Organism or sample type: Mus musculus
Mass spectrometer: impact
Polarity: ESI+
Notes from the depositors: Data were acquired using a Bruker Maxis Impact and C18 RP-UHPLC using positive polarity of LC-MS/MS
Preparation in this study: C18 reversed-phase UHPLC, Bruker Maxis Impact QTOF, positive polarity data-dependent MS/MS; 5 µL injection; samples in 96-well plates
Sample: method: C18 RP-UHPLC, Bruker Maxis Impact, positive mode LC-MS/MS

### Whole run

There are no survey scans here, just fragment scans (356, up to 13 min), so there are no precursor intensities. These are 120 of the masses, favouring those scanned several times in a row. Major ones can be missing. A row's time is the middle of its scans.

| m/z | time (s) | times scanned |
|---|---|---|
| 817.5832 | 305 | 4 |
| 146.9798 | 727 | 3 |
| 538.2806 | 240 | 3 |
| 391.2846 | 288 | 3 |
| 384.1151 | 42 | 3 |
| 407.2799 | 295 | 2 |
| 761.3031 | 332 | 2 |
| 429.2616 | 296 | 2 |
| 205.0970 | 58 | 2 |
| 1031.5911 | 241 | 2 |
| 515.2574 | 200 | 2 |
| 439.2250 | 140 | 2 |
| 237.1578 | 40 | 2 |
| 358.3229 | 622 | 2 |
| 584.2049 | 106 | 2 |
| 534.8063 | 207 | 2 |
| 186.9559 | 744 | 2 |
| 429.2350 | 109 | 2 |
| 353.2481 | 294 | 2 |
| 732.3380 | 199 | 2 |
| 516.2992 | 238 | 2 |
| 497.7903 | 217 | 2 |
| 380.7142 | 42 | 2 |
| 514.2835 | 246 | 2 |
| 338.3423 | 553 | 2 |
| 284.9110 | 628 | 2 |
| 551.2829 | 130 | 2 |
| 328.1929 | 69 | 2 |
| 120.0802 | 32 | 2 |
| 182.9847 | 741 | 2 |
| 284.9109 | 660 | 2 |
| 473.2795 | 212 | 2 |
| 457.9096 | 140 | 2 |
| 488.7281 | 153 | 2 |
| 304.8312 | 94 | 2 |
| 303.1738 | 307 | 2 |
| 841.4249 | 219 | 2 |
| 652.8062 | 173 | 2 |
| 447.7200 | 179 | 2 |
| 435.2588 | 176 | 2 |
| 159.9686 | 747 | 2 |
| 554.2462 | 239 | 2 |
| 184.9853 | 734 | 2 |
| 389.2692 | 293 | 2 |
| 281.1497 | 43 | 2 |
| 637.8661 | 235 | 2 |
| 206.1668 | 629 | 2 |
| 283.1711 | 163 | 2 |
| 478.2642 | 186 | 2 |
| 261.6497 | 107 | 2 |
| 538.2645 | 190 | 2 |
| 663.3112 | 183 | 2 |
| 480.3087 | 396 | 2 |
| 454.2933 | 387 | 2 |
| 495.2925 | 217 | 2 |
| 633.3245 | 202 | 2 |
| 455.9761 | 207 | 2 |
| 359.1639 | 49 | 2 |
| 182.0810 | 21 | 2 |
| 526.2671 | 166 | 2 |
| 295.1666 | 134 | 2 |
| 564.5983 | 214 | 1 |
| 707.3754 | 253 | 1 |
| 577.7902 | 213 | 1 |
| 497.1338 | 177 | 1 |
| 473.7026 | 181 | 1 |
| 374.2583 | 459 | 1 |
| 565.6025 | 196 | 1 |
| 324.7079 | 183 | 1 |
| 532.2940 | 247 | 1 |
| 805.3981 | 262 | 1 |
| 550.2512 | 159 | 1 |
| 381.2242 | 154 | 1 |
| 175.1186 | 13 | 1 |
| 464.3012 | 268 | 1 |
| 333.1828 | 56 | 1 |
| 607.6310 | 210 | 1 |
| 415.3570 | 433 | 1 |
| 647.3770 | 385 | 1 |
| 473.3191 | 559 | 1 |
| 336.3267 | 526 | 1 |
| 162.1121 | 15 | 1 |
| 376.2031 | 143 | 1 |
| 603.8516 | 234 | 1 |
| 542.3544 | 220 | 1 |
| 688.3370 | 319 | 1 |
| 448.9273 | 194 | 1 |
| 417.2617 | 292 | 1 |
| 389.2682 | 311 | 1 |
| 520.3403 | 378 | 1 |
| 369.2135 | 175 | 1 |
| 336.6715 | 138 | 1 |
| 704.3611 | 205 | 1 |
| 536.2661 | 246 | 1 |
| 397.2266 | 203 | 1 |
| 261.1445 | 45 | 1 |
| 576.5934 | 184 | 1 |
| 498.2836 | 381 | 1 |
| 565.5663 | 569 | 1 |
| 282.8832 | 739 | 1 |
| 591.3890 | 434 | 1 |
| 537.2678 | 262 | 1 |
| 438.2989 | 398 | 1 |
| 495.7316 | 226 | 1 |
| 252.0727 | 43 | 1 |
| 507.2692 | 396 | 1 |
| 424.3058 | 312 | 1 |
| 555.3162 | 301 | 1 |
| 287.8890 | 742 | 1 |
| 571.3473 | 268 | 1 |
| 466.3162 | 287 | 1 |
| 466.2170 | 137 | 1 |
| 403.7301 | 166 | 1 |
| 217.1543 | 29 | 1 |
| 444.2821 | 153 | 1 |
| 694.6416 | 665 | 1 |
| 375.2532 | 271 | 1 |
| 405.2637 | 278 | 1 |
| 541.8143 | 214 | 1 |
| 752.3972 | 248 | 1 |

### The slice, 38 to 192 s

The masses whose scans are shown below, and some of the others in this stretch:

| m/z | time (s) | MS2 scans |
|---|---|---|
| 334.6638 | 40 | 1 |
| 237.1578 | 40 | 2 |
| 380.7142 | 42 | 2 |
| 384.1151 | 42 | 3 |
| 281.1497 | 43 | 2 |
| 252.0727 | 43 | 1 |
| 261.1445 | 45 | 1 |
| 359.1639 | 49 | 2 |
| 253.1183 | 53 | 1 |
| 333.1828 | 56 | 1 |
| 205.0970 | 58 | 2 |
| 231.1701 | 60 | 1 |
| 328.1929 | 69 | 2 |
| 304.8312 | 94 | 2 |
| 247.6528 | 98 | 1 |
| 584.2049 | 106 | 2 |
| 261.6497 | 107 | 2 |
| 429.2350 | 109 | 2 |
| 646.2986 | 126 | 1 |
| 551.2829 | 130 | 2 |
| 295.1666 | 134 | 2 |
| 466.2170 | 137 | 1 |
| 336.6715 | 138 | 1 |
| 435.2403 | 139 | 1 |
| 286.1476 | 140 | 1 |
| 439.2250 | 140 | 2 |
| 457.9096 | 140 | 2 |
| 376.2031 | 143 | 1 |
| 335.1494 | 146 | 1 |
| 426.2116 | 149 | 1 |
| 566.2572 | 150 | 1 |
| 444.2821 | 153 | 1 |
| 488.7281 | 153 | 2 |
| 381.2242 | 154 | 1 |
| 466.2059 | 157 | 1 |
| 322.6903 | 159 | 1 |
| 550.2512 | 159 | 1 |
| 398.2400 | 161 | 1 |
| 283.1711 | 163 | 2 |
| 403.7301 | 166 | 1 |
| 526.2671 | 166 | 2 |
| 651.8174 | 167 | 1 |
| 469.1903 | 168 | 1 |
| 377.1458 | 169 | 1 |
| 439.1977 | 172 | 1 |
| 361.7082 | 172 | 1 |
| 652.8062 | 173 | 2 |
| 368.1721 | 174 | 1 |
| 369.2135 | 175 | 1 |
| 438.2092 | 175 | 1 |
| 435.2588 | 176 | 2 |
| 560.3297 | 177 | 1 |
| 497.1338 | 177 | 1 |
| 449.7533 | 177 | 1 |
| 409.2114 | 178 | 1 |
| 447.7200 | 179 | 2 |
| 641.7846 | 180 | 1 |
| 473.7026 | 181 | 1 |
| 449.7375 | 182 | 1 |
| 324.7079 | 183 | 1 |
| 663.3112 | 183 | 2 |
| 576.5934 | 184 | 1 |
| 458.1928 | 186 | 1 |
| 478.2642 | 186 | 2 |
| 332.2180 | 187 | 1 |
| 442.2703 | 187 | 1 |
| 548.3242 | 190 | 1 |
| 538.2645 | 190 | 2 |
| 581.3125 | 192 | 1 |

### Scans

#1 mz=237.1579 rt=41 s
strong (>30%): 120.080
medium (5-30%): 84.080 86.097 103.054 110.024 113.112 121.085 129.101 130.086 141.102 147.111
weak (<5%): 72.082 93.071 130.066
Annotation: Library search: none. No confident formula. Low-mass fragments fit 141.102 C7H13N2O+, 130.086 C6H12NO2+, 103.054 C8H7+, 86.097 C5H12N+, 84.080 C5H10N+. Commonly read as 84.080 (lysine or pipecolate immonium), though other structures fit.

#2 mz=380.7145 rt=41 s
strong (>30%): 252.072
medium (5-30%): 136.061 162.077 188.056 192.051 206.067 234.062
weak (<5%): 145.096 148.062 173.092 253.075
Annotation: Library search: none. No confident formula. Low-mass fragments fit 162.077 C7H8N5+, 136.061 C5H6N5+.

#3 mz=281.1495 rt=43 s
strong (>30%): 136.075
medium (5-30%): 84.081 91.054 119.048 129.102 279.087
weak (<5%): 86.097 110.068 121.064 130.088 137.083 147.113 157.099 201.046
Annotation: [M+H]+ of C14H20N2O4; a weak lead is Tyrosyl-Valine, CC(C)C(NC(=O)C(N)Cc1ccc(O)cc1)C(=O)O or something close to it. (p = 0.52).
Annotated peaks: 136.075 C8H10NO+ (C6H11NO3 lost) | 129.102 C6H13N2O+ (C8H8O3 lost) | 121.064 C8H9O+ (C6H12N2O3 lost) | 91.054 C7H7+ (C7H14N2O4 lost) | 84.081 C5H10N+ (C9H11NO4 lost)

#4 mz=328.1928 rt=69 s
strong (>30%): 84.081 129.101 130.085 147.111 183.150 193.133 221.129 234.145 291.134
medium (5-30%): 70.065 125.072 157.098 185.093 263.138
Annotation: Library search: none. No confident formula. Low-mass fragments fit 130.085 C6H12NO2+, 84.081 C5H10N+, 70.065 C4H8N+. Commonly read as 84.081 (lysine or pipecolate immonium), 70.065 (proline immonium), though other structures fit.

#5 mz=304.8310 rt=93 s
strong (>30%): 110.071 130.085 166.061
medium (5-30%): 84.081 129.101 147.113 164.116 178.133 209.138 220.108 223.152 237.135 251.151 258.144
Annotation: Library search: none. No confident formula. Low-mass fragments fit 84.081 C5H10N+. Commonly read as 84.081 (lysine or pipecolate immonium), though other structures fit.

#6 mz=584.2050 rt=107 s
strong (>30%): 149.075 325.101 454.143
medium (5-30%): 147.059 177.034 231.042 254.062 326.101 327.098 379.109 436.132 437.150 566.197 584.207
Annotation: Tentative composition C21H38N5O10S2+. (p = 0.52).
Annotated peaks: 584.207 C21H38N5O10S2+ (precursor) | 454.143 C20H28N3O5S2+ | 436.132 C17H28N2O7S2+• | 327.098 C18H19N2S2+ | 149.075 C5H13N2OS+ | 147.059 C5H11N2OS+

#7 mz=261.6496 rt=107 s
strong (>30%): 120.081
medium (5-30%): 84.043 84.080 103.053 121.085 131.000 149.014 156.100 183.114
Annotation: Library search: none. No confident formula.

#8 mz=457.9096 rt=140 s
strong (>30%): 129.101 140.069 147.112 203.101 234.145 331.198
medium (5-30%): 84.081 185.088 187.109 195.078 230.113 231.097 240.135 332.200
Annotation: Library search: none. No confident formula. Low-mass fragments fit 147.112 C6H15N2O2+.

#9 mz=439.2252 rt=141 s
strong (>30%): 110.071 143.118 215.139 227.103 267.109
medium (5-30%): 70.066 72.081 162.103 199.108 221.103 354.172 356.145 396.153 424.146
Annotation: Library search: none. No confident formula. Low-mass fragments fit 143.118 C7H15N2O+, 110.071 C5H8N3+, 72.081 C4H10N+. Commonly read as 110.071 (histidine immonium), though other structures fit.

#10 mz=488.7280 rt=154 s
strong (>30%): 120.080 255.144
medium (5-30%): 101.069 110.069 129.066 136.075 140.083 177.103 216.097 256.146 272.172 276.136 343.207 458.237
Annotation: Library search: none. No confident formula. Low-mass fragments fit 136.075 C8H10NO+.

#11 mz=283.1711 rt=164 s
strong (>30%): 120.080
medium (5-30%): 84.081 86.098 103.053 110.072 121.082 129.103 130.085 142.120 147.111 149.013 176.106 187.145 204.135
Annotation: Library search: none. No confident formula.

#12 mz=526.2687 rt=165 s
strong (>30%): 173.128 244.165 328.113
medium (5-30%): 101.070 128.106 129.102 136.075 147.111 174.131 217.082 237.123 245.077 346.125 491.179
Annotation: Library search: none. No confident formula. Low-mass fragments fit 173.128 C8H17N2O2+, 136.075 C8H10NO+, 129.102 C6H13N2O+, 101.070 C4H9N2O+. Commonly read as 136.075 (tyrosine immonium), though other structures fit.

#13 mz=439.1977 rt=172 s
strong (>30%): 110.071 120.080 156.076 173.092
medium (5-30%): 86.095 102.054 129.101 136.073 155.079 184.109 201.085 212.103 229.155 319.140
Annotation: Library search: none. No confident formula. Low-mass fragments fit 156.076 C6H10N3O2+, 110.071 C5H8N3+, 102.054 C4H8NO2+. Commonly read as 110.071 (histidine immonium), though other structures fit.

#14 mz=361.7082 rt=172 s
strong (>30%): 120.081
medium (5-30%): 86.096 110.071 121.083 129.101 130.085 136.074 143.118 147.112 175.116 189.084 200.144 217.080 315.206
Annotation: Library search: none. No confident formula. Low-mass fragments fit 147.112 C6H15N2O2+, 110.071 C5H8N3+, 86.096 C5H12N+. Commonly read as 86.096 (leucine or isoleucine immonium), though other structures fit.

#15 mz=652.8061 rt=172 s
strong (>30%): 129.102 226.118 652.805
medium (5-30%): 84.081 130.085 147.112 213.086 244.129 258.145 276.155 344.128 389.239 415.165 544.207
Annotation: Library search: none. No confident formula. Low-mass fragments fit 147.112 C6H15N2O2+, 130.085 C6H12NO2+, 129.102 C6H13N2O+, 84.081 C5H10N+.

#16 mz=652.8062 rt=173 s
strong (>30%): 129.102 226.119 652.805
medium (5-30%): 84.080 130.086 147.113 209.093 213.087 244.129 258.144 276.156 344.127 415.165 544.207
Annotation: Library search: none. No confident formula. Low-mass fragments fit 130.086 C6H12NO2+, 129.102 C6H13N2O+, 84.080 C5H10N+.

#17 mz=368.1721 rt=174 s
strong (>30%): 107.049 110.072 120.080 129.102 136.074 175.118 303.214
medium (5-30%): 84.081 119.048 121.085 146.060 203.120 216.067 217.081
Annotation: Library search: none. No confident formula. Low-mass fragments fit 129.102 C6H13N2O+, 107.049 C7H7O+, 84.081 C5H10N+. Commonly read as 84.081 (lysine or pipecolate immonium), though other structures fit.

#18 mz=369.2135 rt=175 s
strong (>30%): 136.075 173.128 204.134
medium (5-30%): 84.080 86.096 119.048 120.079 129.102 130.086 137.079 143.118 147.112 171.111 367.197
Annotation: Tentative composition C17H29N4O5+. (p = 0.69).
Annotated peaks: 204.134 C8H18N3O3+ (C9H11NO2 lost) | 173.128 C8H17N2O2+ (C9H12N2O3 lost) | 147.112 C6H15N2O2+ | 143.118 C7H15N2O+ | 136.075 C8H10NO+ | 130.086 C6H12NO2+ | 129.102 C6H13N2O+ | 119.048 C8H7O+ | 86.096 C5H12N+ | 84.080 C5H10N+

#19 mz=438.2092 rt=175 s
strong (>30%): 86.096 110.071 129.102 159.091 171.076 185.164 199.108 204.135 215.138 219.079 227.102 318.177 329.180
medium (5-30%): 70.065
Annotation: Tentative composition C17H32N3O10+. The call may need more than this one scan. (p = 0.64).
Annotated peaks: 329.180 C13H29O9+ (C4H3N3O lost) | 227.102 C10H15N2O4+ | 219.079 C16H11O+ | 215.138 C10H19N2O3+ | 185.164 C10H21N2O+ | 171.076 C7H11N2O3+ | 159.091 C10H11N2+ | 129.102 C6H13N2O+ | 110.071 C5H8N3+ | 86.096 C5H12N+ | 70.065 C4H8N+

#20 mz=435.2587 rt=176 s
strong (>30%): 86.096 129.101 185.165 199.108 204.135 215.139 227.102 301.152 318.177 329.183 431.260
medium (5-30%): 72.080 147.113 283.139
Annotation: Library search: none. No confident formula. Low-mass fragments fit 129.101 C6H13N2O+, 86.096 C5H12N+, 72.080 C4H10N+. Commonly read as 86.096 (leucine or isoleucine immonium), though other structures fit.

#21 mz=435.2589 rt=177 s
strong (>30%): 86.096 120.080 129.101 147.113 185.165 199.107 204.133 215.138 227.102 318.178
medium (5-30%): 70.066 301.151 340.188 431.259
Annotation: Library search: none. No confident formula. Low-mass fragments fit 86.096 C5H12N+. Commonly read as 86.096 (leucine or isoleucine immonium), though other structures fit.

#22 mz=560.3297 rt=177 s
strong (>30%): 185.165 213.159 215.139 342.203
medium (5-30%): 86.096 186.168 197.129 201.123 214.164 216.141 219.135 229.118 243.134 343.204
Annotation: [M+H]+ of C25H45N5O9; a weak lead is CCC(C)C(NC(=O)C(NC(=O)C(CC(C)C)NC(=O)C(N)CCC(=O)O)C(C)C)C(=O)NC(CO)C(=O)O or something close to it. (p = 0.52).
Annotated peaks: 342.203 C18H30O6+• | 243.134 C11H19N2O4+ | 229.118 C10H17N2O4+ | 215.139 C10H19N2O3+ | 213.159 C11H21N2O2+ | 201.123 C9H17N2O3+ | 197.129 C10H17N2O2+ | 185.165 C10H21N2O+ | 86.096 C5H12N+

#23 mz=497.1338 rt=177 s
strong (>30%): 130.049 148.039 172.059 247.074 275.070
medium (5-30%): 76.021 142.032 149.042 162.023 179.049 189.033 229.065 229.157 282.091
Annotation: Ion C20H25N4O9S+, likely [M+H]+ of C20H24N4O9S; structure open. (p = 0.80).
Annotated peaks: 275.070 C18H11O3+ | 229.065 C5H13N2O8+ | 179.049 C13H7O+ | 172.059 C7H10NO4+ | 148.039 C8H6NO2+ | 142.032 C6H8NOS+ | 130.049 C5H8NO3+ | 76.021 C2H6NS+
Possible structures for C20H24N4O9S [M+H]+ (probability): CC(=O)NC(CCC(=O)NC(CSC(=O)c1ccccc1NC=O)C(=O)NCC(=O)O)C(=O)O (in silico): 0.10 | not listed: 0.90

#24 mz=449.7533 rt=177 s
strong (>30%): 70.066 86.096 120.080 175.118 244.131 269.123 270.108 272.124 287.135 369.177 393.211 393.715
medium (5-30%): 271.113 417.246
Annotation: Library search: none. No confident formula. Low-mass fragments fit 86.096 C5H12N+. Commonly read as 86.096 (leucine or isoleucine immonium), though other structures fit.

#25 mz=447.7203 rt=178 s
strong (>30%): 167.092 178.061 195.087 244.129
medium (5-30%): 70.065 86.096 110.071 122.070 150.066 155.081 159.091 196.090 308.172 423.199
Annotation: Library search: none. No confident formula. Low-mass fragments fit 167.092 C7H11N4O+, 159.091 C10H11N2+, 155.081 C7H11N2O2+, 122.070 C6H8N3+, 110.071 C5H8N3+, 86.096 C5H12N+, 70.065 C4H8N+. Commonly read as 110.071 (histidine immonium), though other structures fit.

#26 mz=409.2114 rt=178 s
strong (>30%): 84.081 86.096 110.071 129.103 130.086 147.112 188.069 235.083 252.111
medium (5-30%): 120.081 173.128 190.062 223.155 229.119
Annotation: Tentative composition C16H33N4O6S+. Another ion of the same compound would help confirm this. (p = 0.57).
Annotated peaks: 229.119 C13H15N3O+• | 223.155 C11H19N4O+ | 190.062 C11H10O3+• | 188.069 C11H10NO2+ | 173.128 C8H17N2O2+ | 147.112 C6H15N2O2+ | 130.086 C6H12NO2+ | 129.103 C6H13N2O+ | 110.071 C5H8N3+ | 86.096 C5H12N+ | 84.081 C5H10N+

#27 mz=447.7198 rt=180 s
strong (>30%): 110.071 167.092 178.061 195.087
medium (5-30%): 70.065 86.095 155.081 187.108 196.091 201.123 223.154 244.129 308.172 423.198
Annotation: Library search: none. No confident formula. Low-mass fragments fit 167.092 C7H11N4O+, 110.071 C5H8N3+, 70.065 C4H8N+. Commonly read as 110.071 (histidine immonium), 70.065 (proline immonium), though other structures fit.

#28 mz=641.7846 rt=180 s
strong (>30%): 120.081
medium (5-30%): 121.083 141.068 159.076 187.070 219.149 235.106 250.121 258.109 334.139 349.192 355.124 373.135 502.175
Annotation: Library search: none. No confident formula. Low-mass fragments fit 159.076 C6H11N2O3+.

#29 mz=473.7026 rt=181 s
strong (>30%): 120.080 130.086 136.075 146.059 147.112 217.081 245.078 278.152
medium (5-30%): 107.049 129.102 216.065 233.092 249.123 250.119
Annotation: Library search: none. No confident formula. Low-mass fragments fit 147.112 C6H15N2O2+, 136.075 C8H10NO+, 130.086 C6H12NO2+, 129.102 C6H13N2O+, 107.049 C7H7O+. Commonly read as 136.075 (tyrosine immonium), though other structures fit.

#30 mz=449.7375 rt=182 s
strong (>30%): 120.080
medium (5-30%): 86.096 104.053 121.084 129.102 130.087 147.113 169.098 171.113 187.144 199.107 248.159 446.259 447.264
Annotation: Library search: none. No confident formula. Low-mass fragments fit 171.113 C8H15N2O2+, 147.113 C6H15N2O2+, 129.102 C6H13N2O+, 86.096 C5H12N+.

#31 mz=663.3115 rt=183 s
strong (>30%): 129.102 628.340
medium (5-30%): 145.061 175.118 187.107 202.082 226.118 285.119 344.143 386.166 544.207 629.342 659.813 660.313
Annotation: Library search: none. No confident formula. Low-mass fragments fit 145.061 C5H9N2O3+, 129.102 C6H13N2O+.

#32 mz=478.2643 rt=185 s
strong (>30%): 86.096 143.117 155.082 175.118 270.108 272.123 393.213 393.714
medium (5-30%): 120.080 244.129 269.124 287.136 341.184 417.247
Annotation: Tentative composition C21H37N5NaO6+. Another ion of the same compound would help confirm this. (p = 0.66).
Annotated peaks: 417.247 C20H34N4NaO4+ (CH3NO2 lost) | 393.213 C19H29N4O5+ | 341.184 C20H25N2O3+ | 287.136 C14H20N2NaO3+ (C7H17N3O3 lost) | 272.123 C11H18N3O5+ | 175.118 C6H15N4O2+ | 143.117 C7H15N2O+ | 86.096 C5H12N+

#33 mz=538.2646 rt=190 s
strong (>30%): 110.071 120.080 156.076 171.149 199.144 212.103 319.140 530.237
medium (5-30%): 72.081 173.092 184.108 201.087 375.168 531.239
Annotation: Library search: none. No confident formula. Low-mass fragments fit 173.092 C7H13N2O3+, 171.149 C9H19N2O+, 156.076 C6H10N3O2+, 110.071 C5H8N3+, 72.081 C4H10N+. Commonly read as 110.071 (histidine immonium), though other structures fit.

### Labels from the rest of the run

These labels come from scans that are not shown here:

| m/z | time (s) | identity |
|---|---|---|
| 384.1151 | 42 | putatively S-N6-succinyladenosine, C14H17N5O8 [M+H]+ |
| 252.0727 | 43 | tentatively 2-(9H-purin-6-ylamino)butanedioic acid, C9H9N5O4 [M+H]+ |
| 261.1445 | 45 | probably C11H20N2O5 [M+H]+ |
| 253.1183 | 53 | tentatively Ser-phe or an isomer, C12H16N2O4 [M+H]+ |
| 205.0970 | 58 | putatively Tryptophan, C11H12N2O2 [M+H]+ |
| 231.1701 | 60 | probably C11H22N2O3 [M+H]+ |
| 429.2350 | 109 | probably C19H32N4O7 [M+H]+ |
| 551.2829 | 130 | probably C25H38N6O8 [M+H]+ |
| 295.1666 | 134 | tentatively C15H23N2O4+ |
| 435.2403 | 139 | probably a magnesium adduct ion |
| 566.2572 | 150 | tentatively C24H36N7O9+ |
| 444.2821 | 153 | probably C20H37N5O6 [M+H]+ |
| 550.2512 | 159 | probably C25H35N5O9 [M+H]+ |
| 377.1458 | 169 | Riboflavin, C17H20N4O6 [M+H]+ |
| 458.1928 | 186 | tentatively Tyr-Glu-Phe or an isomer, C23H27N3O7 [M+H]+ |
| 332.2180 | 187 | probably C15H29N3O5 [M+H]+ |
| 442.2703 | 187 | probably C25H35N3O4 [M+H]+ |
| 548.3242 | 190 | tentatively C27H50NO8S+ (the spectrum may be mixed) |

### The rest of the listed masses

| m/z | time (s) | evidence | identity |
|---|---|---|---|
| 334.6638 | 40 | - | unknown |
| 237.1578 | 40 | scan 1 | unknown |
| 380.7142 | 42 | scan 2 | unknown |
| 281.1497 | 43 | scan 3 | tentatively Tyrosyl-Valine or an isomer, C14H20N2O4 [M+H]+ |
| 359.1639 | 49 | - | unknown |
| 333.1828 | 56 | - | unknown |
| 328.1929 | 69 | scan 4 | unknown |
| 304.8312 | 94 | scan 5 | unknown |
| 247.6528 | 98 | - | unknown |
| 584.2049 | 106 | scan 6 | tentatively C21H38N5O10S2+ |
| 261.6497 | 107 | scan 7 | unknown |
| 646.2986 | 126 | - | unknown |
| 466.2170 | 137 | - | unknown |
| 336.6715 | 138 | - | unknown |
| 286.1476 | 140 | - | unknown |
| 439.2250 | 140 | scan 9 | unknown |
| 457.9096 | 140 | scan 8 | unknown |
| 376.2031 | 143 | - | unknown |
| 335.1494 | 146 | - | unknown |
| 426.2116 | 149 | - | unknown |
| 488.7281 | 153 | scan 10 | unknown |
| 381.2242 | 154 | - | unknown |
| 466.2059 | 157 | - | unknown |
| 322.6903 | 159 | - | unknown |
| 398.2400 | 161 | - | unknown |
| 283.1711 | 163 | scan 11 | unknown |
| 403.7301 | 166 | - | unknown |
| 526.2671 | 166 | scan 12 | unknown |
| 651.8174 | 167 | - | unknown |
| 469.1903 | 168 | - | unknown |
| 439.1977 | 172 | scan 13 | unknown |
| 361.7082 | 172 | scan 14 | unknown |
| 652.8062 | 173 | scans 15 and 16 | unknown |
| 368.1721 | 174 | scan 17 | unknown |
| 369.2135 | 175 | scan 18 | tentatively C17H29N4O5+ |
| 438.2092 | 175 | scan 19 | tentatively C17H32N3O10+ |
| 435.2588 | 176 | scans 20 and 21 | unknown |
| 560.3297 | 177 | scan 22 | tentatively CCC(C)C(NC(=O)C(NC(=O)C(CC(C)C)NC(=O)C(N)CCC(=O)O)C(C)C)C(=O)NC(CO)C(=O)O or an isomer, C25H45N5O9 [M+H]+ |
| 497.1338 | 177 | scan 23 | probably C20H24N4O9S [M+H]+ |
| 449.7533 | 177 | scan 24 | unknown |
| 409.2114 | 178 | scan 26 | tentatively C16H33N4O6S+ |
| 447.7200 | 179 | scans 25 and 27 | unknown |
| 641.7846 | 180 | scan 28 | unknown |
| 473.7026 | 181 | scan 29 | unknown |
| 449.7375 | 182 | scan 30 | unknown |
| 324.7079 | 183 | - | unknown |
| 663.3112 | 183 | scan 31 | unknown |
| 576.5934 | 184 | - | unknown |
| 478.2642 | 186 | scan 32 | tentatively C21H37N5NaO6+ |
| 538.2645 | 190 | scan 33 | unknown |
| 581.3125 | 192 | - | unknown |